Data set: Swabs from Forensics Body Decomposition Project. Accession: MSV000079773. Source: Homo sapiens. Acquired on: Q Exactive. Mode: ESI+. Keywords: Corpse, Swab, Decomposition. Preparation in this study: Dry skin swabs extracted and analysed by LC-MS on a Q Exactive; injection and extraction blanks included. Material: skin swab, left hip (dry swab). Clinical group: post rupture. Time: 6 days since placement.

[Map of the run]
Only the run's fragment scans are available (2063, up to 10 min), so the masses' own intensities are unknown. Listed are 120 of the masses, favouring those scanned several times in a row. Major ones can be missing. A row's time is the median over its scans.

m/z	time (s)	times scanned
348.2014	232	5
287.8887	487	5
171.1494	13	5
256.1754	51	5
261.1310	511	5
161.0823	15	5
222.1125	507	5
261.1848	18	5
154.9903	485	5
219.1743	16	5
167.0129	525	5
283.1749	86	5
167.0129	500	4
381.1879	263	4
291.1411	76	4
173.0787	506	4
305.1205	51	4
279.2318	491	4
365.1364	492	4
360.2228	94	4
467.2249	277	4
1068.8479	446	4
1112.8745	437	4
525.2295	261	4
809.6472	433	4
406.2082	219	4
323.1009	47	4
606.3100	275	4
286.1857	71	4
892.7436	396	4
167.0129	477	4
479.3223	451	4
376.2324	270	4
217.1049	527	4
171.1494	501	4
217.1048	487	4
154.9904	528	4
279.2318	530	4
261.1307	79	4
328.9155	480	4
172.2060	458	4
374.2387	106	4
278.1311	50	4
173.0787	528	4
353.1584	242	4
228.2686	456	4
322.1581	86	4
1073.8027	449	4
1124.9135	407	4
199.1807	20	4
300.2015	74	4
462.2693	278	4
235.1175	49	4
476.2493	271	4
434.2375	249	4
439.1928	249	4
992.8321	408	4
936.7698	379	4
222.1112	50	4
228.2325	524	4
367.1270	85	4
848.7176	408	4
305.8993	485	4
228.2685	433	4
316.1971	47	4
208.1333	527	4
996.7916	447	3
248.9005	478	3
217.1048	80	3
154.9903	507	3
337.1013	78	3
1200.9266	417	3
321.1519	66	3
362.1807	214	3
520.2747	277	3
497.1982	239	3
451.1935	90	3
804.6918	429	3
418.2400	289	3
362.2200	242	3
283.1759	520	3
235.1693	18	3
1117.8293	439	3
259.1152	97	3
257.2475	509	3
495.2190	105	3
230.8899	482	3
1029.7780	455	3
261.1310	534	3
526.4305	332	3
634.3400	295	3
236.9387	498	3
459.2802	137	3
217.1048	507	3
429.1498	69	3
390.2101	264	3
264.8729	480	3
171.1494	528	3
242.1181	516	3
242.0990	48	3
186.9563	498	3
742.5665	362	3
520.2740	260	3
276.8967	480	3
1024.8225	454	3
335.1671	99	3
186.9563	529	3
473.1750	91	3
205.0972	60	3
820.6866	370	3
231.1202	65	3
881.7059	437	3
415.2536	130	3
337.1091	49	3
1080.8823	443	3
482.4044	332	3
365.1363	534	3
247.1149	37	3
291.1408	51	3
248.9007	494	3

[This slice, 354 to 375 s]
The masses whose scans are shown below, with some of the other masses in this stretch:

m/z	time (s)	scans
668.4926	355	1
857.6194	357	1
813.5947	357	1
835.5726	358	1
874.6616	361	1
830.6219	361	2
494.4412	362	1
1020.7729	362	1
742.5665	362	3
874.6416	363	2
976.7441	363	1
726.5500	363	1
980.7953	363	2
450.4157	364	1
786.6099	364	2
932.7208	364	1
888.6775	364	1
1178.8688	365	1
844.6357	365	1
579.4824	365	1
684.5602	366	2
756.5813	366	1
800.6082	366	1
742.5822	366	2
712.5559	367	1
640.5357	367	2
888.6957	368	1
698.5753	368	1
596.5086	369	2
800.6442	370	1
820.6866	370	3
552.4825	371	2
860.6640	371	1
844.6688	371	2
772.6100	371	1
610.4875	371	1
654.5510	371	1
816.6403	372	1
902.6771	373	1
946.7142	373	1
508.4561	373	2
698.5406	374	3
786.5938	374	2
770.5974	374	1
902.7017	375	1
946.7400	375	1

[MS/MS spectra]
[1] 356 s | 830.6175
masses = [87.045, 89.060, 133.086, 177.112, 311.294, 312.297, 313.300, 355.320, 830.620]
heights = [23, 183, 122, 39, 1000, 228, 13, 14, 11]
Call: Likely CCCCCCCCCCCCCCCCCC(=O)OCCOCCOCCOCCOCCOCCOCCOCCOCCOCCOCCOCCO or a close isomer (C42H84O14, [M+NH4]+). Confidence 0.73. Class: Fatty Acyls.
Fragment ions: 830.620 precursor; 311.294 C20H39O2+; 89.060 C4H9O2+

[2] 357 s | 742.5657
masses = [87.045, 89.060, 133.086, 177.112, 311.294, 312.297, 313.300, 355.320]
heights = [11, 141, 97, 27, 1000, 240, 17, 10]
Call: [M+NH4]+ of C38H76O12; a weak lead is CCCCCCCCCCCCCCCCCC(=O)OCCOCCOCCOCCOCCOCCOCCOCCOCCOCCO or something close to it. Confidence 0.69. Class: Fatty Acyls.
Fragment ions: 311.294 C20H39O2+; 89.060 C4H9O2+

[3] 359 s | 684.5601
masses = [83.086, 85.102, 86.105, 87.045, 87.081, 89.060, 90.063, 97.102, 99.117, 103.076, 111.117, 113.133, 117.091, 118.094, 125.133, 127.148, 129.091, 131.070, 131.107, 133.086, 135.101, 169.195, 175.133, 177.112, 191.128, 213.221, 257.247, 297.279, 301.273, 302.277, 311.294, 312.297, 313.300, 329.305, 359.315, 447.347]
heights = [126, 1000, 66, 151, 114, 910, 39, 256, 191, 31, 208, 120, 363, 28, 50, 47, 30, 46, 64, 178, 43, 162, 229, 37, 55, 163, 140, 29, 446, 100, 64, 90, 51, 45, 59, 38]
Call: C36H78NO10+; most likely C36H74O10 as [M+NH4]+. No structure assigned. Confidence 0.96. Class: Organooxygen compounds.
Fragment ions: 359.315 C21H43O4+; 329.305 C20H41O3+; 311.294 C20H39O2+; 301.273 C18H37O3+; 257.247 C16H33O2+; 213.221 C14H29O+; 191.128 C9H19O4+; 175.133 C9H19O3+; 169.195 C12H25+; 135.101 C6H15O3+; 131.107 C7H15O2+; 131.070 C6H11O3+; 127.148 C9H19+; 125.133 C9H17+; 117.091 C6H13O2+; 113.133 C8H17+; 111.117 C8H15+; 99.117 C7H15+; 97.102 C7H13+; 87.081 C5H11O+; 87.045 C4H7O2+; 85.102 C6H13+; 83.086 C6H11+

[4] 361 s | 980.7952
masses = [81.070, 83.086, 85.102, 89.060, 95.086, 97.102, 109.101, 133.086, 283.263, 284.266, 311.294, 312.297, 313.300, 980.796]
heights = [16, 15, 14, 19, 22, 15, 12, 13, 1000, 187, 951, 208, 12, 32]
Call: [M+NH4]+ of C54H106O13; a weak lead is CCCCCCCCCCCCCCCCCC(=O)OCCOCCOCCOCCOCCOCCOCCOCCOCCOCCOC(=O)CCCCCCCCCCCCCCC or something close to it. Confidence 0.60. Class: Glycerolipids.
Fragment ions: 980.796 precursor; 311.294 C20H39O2+; 283.263 C18H35O2+

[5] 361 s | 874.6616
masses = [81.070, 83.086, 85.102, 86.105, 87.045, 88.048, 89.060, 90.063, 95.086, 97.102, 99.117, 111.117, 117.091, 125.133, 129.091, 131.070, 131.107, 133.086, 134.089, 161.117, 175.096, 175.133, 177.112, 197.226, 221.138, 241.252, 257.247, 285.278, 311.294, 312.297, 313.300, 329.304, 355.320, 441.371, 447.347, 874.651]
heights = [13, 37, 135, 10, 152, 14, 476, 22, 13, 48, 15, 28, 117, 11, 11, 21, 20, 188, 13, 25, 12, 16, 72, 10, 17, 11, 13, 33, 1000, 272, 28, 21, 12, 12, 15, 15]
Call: Low-mass fragments fit 89.060 C4H9O2+, 87.045 C4H7O2+, 85.102 C6H13+. Commonly read as 89.060 (polyethylene glycol unit), though other structures fit.

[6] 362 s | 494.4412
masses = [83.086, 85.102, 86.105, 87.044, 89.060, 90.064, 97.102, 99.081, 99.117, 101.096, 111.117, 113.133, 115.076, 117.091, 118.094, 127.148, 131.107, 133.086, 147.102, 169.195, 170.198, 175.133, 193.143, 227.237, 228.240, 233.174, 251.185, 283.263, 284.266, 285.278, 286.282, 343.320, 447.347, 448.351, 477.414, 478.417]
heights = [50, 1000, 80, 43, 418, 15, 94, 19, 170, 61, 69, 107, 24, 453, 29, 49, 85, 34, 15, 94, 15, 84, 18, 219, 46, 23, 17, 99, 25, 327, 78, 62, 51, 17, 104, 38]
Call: C27H60NO6+; most likely C27H56O6 as [M+NH4]+. No structure assigned. Confidence 0.89.
Ranked candidates for C27H56O6 [M+NH4]+: 0.24 CCCCCCCCCCCCCCOCC(C)OCC(C)OCC(C)OCCOCCO; 0.04 CCCCCCCCCCCCCCOCCOCCOCC(C)OCCOCCOCC (in silico); 0.72 other
Fragment ions: 477.414 C27H57O6+; 227.237 C15H31O+; 175.133 C9H19O3+; 169.195 C12H25+; 131.107 C7H15O2+; 127.148 C9H19+; 117.091 C6H13O2+; 113.133 C8H17+; 111.117 C8H15+; 101.096 C6H13O+; 99.117 C7H15+; 97.102 C7H13+; 87.044 C4H7O2+; 85.102 C6H13+; 83.086 C6H11+

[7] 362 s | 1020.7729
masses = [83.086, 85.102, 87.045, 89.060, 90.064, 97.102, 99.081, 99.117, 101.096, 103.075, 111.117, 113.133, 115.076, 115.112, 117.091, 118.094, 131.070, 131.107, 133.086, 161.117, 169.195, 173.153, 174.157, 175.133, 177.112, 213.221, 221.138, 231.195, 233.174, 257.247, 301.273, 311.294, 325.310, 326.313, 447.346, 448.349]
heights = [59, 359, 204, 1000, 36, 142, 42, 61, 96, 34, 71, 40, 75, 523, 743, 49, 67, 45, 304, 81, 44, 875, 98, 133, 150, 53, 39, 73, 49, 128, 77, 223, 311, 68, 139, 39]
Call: Ion formula probably C52H110NO17+. Confidence 0.55.
Ranked candidates for C52H106O17 [M+NH4]+: 0.31 CCCCOCC(C)OCC(C)OCC(C)OCC(C)OCC(C)OCC(C)OCC(C)OCC(C)OCC(C)OCC(C)OCC(C)OCC(C)OCC(C)OCC(C)OCC(C)OCC(C)O; 0.69 other
Fragment ions: 447.346 C28H47O4+; 325.310 C21H41O2+; 311.294 C20H39O2+; 301.273 C18H37O3+; 257.247 C16H33O2+; 233.174 C12H25O4+; 231.195 C13H27O3+; 213.221 C14H29O+; 175.133 C9H19O3+; 173.153 C10H21O2+; 169.195 C12H25+; 161.117 C8H17O3+; 131.107 C7H15O2+; 131.070 C6H11O3+; 117.091 C6H13O2+; 115.112 C7H15O+; 115.076 C6H11O2+; 113.133 C8H17+; 111.117 C8H15+; 101.096 C6H13O+; 99.117 C7H15+; 99.081 C6H11O+; 97.102 C7H13+; 89.060 C4H9O2+; 87.045 C4H7O2+; 85.102 C6H13+; 83.086 C6H11+

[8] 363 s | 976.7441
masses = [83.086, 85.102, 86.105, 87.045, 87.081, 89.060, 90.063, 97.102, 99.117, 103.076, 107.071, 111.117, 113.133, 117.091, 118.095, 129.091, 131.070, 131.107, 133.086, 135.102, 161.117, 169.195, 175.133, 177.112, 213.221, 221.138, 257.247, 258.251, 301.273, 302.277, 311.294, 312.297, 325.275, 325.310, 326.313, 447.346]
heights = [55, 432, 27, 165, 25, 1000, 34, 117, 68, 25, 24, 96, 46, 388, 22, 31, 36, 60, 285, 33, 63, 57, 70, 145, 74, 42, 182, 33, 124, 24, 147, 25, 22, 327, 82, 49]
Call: Low-mass fragments fit 169.195 C12H25+, 111.117 C8H15+, 99.117 C7H15+, 97.102 C7H13+, 89.060 C4H9O2+, 87.045 C4H7O2+, 85.102 C6H13+, 83.086 C6H11+. Commonly read as 89.060 (polyethylene glycol unit), though other structures fit.

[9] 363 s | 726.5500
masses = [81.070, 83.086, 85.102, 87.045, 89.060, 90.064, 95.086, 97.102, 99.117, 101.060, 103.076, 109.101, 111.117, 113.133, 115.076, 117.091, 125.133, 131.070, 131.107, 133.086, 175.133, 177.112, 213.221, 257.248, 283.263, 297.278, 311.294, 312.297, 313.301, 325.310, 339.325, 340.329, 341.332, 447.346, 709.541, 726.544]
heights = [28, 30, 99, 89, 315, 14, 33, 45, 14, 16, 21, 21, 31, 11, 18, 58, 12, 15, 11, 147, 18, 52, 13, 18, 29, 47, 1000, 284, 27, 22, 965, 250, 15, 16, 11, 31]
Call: Low-mass fragments fit 89.060 C4H9O2+, 87.045 C4H7O2+, 85.102 C6H13+. Commonly read as 89.060 (polyethylene glycol unit), though other structures fit.

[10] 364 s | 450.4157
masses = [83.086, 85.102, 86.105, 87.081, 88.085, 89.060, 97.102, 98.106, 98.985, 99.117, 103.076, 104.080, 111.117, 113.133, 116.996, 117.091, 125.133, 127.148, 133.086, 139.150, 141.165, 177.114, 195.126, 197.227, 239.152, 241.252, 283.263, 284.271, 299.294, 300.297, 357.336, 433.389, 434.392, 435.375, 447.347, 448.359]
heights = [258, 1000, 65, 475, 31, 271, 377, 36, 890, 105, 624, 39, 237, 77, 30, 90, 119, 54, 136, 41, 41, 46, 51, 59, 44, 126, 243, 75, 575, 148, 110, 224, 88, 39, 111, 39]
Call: C25H56NO5+; most likely C25H52O5 as [M+NH4]+. No structure assigned. Confidence 0.84. Class: Organooxygen compounds.
Fragment ions: 433.389 C25H53O5+; 357.336 C22H45O3+; 241.252 C16H33O+; 197.227 C14H29+; 141.165 C10H21+; 139.150 C10H19+; 127.148 C9H19+; 125.133 C9H17+; 117.091 C6H13O2+; 113.133 C8H17+; 111.117 C8H15+; 103.076 C5H11O2+; 99.117 C7H15+; 97.102 C7H13+; 87.081 C5H11O+; 85.102 C6H13+; 83.086 C6H11+

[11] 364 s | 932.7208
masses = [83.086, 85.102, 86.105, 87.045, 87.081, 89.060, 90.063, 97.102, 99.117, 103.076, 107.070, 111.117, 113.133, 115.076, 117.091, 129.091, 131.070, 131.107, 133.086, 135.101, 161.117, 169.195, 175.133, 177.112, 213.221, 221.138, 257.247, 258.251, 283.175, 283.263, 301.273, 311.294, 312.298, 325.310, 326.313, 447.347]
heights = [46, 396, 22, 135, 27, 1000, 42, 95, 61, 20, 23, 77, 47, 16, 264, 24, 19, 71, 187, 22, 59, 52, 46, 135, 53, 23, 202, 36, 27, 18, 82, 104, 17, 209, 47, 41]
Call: Ion formula probably C48H102NO15+. A better scan would help confirm this. Confidence 0.70.
Fragment ions: 447.347 C28H47O4+; 325.310 C21H41O2+; 311.294 C20H39O2+; 301.273 C18H37O3+; 257.247 C16H33O2+; 213.221 C14H29O+; 175.133 C9H19O3+; 169.195 C12H25+; 161.117 C8H17O3+; 131.107 C7H15O2+; 117.091 C6H13O2+; 113.133 C8H17+; 111.117 C8H15+; 99.117 C7H15+; 97.102 C7H13+; 89.060 C4H9O2+; 87.045 C4H7O2+; 85.102 C6H13+; 83.086 C6H11+

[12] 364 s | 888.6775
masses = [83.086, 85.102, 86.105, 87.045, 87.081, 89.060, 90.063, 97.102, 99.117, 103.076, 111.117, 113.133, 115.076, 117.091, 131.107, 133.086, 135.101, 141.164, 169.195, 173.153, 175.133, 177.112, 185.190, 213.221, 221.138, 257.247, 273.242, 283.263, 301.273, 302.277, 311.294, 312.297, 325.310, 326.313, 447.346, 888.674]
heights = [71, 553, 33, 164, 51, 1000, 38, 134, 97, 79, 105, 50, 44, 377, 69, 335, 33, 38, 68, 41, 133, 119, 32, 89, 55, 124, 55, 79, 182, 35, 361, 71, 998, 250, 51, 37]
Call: Low-mass fragments fit 169.195 C12H25+, 113.133 C8H17+, 111.117 C8H15+, 99.117 C7H15+, 97.102 C7H13+, 89.060 C4H9O2+, 87.045 C4H7O2+, 85.102 C6H13+, 83.086 C6H11+. Commonly read as 89.060 (polyethylene glycol unit), though other structures fit.

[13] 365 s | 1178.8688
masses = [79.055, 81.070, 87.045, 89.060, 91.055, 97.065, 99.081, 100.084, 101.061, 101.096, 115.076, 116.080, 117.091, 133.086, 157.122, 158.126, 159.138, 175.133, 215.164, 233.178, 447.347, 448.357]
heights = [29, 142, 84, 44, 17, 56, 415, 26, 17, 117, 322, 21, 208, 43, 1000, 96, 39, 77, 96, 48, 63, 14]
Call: Low-mass fragments fit 87.045 C4H7O2+, 81.070 C6H9+.

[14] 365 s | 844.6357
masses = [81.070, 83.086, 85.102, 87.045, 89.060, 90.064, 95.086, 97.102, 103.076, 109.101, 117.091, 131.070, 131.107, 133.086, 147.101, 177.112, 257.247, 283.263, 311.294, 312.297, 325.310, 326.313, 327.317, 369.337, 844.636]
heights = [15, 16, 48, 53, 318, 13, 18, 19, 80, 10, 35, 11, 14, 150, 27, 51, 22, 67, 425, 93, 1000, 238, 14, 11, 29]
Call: C43H90NO14+; most likely C43H86O14 as [M+NH4]+. No structure assigned. Confidence 0.94.
Fragment ions: 844.636 precursor; 325.310 C21H41O2+; 311.294 C20H39O2+; 283.263 C18H35O2+; 103.076 C5H11O2+; 89.060 C4H9O2+; 87.045 C4H7O2+; 85.102 C6H13+

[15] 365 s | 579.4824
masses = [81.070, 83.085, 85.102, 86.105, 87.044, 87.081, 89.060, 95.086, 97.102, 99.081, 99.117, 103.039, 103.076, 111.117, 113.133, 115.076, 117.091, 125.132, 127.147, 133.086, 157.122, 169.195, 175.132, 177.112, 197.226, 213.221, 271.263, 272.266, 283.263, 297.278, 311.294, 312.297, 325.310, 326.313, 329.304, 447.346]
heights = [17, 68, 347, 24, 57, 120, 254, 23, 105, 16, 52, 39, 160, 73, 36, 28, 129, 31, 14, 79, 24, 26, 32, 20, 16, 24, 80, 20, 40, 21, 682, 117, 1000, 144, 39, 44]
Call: Ion formula probably C32H67O8+. This ion alone may not settle the call. Confidence 0.74.
Fragment ions: 311.294 C20H39O2+; 283.263 C18H35O2+; 271.263 C17H35O2+; 117.091 C6H13O2+; 111.117 C8H15+; 103.076 C5H11O2+; 99.117 C7H15+; 97.102 C7H13+; 87.081 C5H11O+; 87.044 C4H7O2+; 85.102 C6H13+; 83.085 C6H11+

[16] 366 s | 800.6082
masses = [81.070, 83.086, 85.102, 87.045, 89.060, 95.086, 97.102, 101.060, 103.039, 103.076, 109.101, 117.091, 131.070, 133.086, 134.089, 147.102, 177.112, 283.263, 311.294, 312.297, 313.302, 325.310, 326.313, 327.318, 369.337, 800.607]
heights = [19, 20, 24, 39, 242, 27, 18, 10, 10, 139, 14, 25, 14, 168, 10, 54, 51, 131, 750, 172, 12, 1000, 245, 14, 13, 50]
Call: C41H86NO13+; most likely C41H82O13 as [M+NH4]+. No structure assigned. Confidence 0.87.
Fragment ions: 800.607 precursor; 325.310 C21H41O2+; 311.294 C20H39O2+; 283.263 C18H35O2+; 147.102 C7H15O3+; 103.076 C5H11O2+; 89.060 C4H9O2+

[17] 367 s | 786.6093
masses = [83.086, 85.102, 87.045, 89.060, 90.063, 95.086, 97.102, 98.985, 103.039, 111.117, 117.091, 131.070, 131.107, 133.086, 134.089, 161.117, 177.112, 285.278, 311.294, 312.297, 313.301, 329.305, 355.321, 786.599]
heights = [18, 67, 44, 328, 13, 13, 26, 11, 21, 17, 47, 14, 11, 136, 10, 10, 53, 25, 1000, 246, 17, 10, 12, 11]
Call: Low-mass fragments fit 89.060 C4H9O2+, 85.102 C6H13+. Commonly read as 89.060 (polyethylene glycol unit), though other structures fit.

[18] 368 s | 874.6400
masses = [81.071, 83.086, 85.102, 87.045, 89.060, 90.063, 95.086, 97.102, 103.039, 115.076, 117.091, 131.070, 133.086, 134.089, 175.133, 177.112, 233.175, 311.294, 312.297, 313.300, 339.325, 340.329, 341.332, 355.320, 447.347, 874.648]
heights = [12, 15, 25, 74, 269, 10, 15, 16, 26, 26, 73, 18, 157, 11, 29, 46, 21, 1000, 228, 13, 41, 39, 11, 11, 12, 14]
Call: C44H92NO15+; most likely C44H88O15 as [M+NH4]+. No structure assigned. Confidence 0.88.
Ranked candidates for C44H88O15 [M+NH4]+: 0.22 CCCCCCCCCCCCCCCCCC(=O)OCCOCCOCCOCCOCCOCCOCCOCCOCCOCCOCCOCCOCCO (in silico); 0.78 other
Fragment ions: 874.648 precursor; 339.325 C22H43O2+; 311.294 C20H39O2+; 117.091 C6H13O2+; 89.060 C4H9O2+; 87.045 C4H7O2+

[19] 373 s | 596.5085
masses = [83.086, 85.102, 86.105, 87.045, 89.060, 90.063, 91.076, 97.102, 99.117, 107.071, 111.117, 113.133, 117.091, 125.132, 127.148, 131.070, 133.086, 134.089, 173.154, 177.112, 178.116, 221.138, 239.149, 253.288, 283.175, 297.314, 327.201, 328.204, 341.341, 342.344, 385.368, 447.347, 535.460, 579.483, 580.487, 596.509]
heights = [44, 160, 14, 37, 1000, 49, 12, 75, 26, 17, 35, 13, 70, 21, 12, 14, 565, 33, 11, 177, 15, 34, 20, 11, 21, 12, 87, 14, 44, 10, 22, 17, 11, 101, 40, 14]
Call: [M+NH4]+ of C32H66O8; a weak lead is CCCCCCCCCCCCCCCCCCOCCOCCOCCOCCOCCOCCOCCO or something close to it. Confidence 0.66. Class: Organooxygen compounds.
Fragment ions: 596.509 precursor; 579.483 C32H67O8+; 327.201 C14H31O8+; 117.091 C6H13O2+; 97.102 C7H13+; 85.102 C6H13+; 83.086 C6H11+

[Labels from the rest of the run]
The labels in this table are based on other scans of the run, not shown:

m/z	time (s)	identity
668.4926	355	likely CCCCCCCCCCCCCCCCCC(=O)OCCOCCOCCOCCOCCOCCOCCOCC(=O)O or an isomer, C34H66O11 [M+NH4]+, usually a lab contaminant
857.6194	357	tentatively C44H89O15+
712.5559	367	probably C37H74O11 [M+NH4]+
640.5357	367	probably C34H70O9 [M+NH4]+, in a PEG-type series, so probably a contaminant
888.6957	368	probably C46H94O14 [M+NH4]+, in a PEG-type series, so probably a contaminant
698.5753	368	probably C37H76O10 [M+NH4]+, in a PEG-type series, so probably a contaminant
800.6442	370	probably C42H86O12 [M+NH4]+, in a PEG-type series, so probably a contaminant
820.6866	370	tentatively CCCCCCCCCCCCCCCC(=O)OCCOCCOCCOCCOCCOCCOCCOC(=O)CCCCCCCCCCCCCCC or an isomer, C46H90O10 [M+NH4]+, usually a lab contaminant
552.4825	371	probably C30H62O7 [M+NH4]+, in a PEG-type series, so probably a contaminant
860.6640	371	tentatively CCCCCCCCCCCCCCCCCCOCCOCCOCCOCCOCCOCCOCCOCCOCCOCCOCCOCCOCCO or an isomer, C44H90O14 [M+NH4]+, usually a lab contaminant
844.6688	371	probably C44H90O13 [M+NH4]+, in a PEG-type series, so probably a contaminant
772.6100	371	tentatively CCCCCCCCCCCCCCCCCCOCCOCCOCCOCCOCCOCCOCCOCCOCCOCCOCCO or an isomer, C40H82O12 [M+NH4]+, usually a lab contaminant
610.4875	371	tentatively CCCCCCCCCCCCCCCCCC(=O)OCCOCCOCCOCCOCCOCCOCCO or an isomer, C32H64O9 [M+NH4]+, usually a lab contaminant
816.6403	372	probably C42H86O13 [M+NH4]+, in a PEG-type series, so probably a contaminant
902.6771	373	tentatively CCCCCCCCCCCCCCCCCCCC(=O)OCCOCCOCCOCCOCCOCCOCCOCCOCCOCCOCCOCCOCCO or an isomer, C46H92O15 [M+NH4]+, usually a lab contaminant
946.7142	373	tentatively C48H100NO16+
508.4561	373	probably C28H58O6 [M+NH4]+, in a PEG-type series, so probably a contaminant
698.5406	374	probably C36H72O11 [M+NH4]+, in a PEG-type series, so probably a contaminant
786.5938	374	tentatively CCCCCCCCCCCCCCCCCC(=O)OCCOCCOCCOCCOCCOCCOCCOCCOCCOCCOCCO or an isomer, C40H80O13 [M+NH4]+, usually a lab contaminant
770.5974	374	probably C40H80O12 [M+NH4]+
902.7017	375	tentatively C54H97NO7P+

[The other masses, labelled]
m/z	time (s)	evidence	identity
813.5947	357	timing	probably [M+H]+ of the molecule that gives 830.6219 (C42H84O14), usually a lab contaminant
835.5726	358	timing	probably [M+Na]+ of the molecule that gives 830.6219 (C42H84O14), usually a lab contaminant
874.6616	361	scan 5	unknown
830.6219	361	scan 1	likely CCCCCCCCCCCCCCCCCC(=O)OCCOCCOCCOCCOCCOCCOCCOCCOCCOCCOCCOCCO or an isomer, C42H84O14 [M+NH4]+, usually a lab contaminant
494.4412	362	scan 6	probably C27H56O6 [M+NH4]+, in a PEG-type series, so probably a contaminant
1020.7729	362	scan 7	tentatively C52H110NO17+, in a PEG-type series, so probably a contaminant
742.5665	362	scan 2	tentatively CCCCCCCCCCCCCCCCCC(=O)OCCOCCOCCOCCOCCOCCOCCOCCOCCOCCO or an isomer, C38H76O12 [M+NH4]+, usually a lab contaminant
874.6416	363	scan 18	probably C44H88O15 [M+NH4]+, in a PEG-type series, so probably a contaminant
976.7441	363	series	likely a PEG-type polymer or detergent, one of a series with steps of C2H4O
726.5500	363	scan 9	unknown
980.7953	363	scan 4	tentatively CCCCCCCCCCCCCCCCCC(=O)OCCOCCOCCOCCOCCOCCOCCOCCOCCOCCOC(=O)CCCCCCCCCCCCCCC or an isomer, C54H106O13 [M+NH4]+, usually a lab contaminant
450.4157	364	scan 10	probably C25H52O5 [M+NH4]+, in a PEG-type series, so probably a contaminant
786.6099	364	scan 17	unknown
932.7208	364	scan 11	tentatively C48H102NO15+, in a PEG-type series, so probably a contaminant
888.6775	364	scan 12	unknown
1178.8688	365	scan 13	unknown
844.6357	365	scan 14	probably C43H86O14 [M+NH4]+
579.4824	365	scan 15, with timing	probably [M+H]+ of the molecule that gives 596.5086 (tentatively CCCCCCCCCCCCCCCCCCOCCOCCOCCOCCOCCOCCOCCO or an isomer), usually a lab contaminant
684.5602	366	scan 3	probably C36H74O10 [M+NH4]+, in a PEG-type series, so probably a contaminant
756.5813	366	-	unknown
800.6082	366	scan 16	probably C41H82O13 [M+NH4]+
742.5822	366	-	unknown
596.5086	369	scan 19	tentatively CCCCCCCCCCCCCCCCCCOCCOCCOCCOCCOCCOCCOCCO or an isomer, C32H66O8 [M+NH4]+, usually a lab contaminant
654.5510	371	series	likely a PEG-type polymer or detergent, one of a series with steps of C2H4O
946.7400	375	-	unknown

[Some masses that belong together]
- At 361 s, 3 masses probably come from one molecule, likely CCCCCCCCCCCCCCCCCC(=O)OCCOCCOCCOCCOCCOCCOCCOCCOCCOCCOCCOCCO or an isomer (C42H84O14), usually a lab contaminant: 830.6219 [M+NH4]+, 813.5947 [M+H]+ and 835.5726 [M+Na]+.
- At 369 s, 2 masses probably come from one molecule, tentatively CCCCCCCCCCCCCCCCCCOCCOCCOCCOCCOCCOCCOCCO or an isomer (C32H66O8), usually a lab contaminant: 596.5086 [M+NH4]+ and 579.4824 [M+H]+.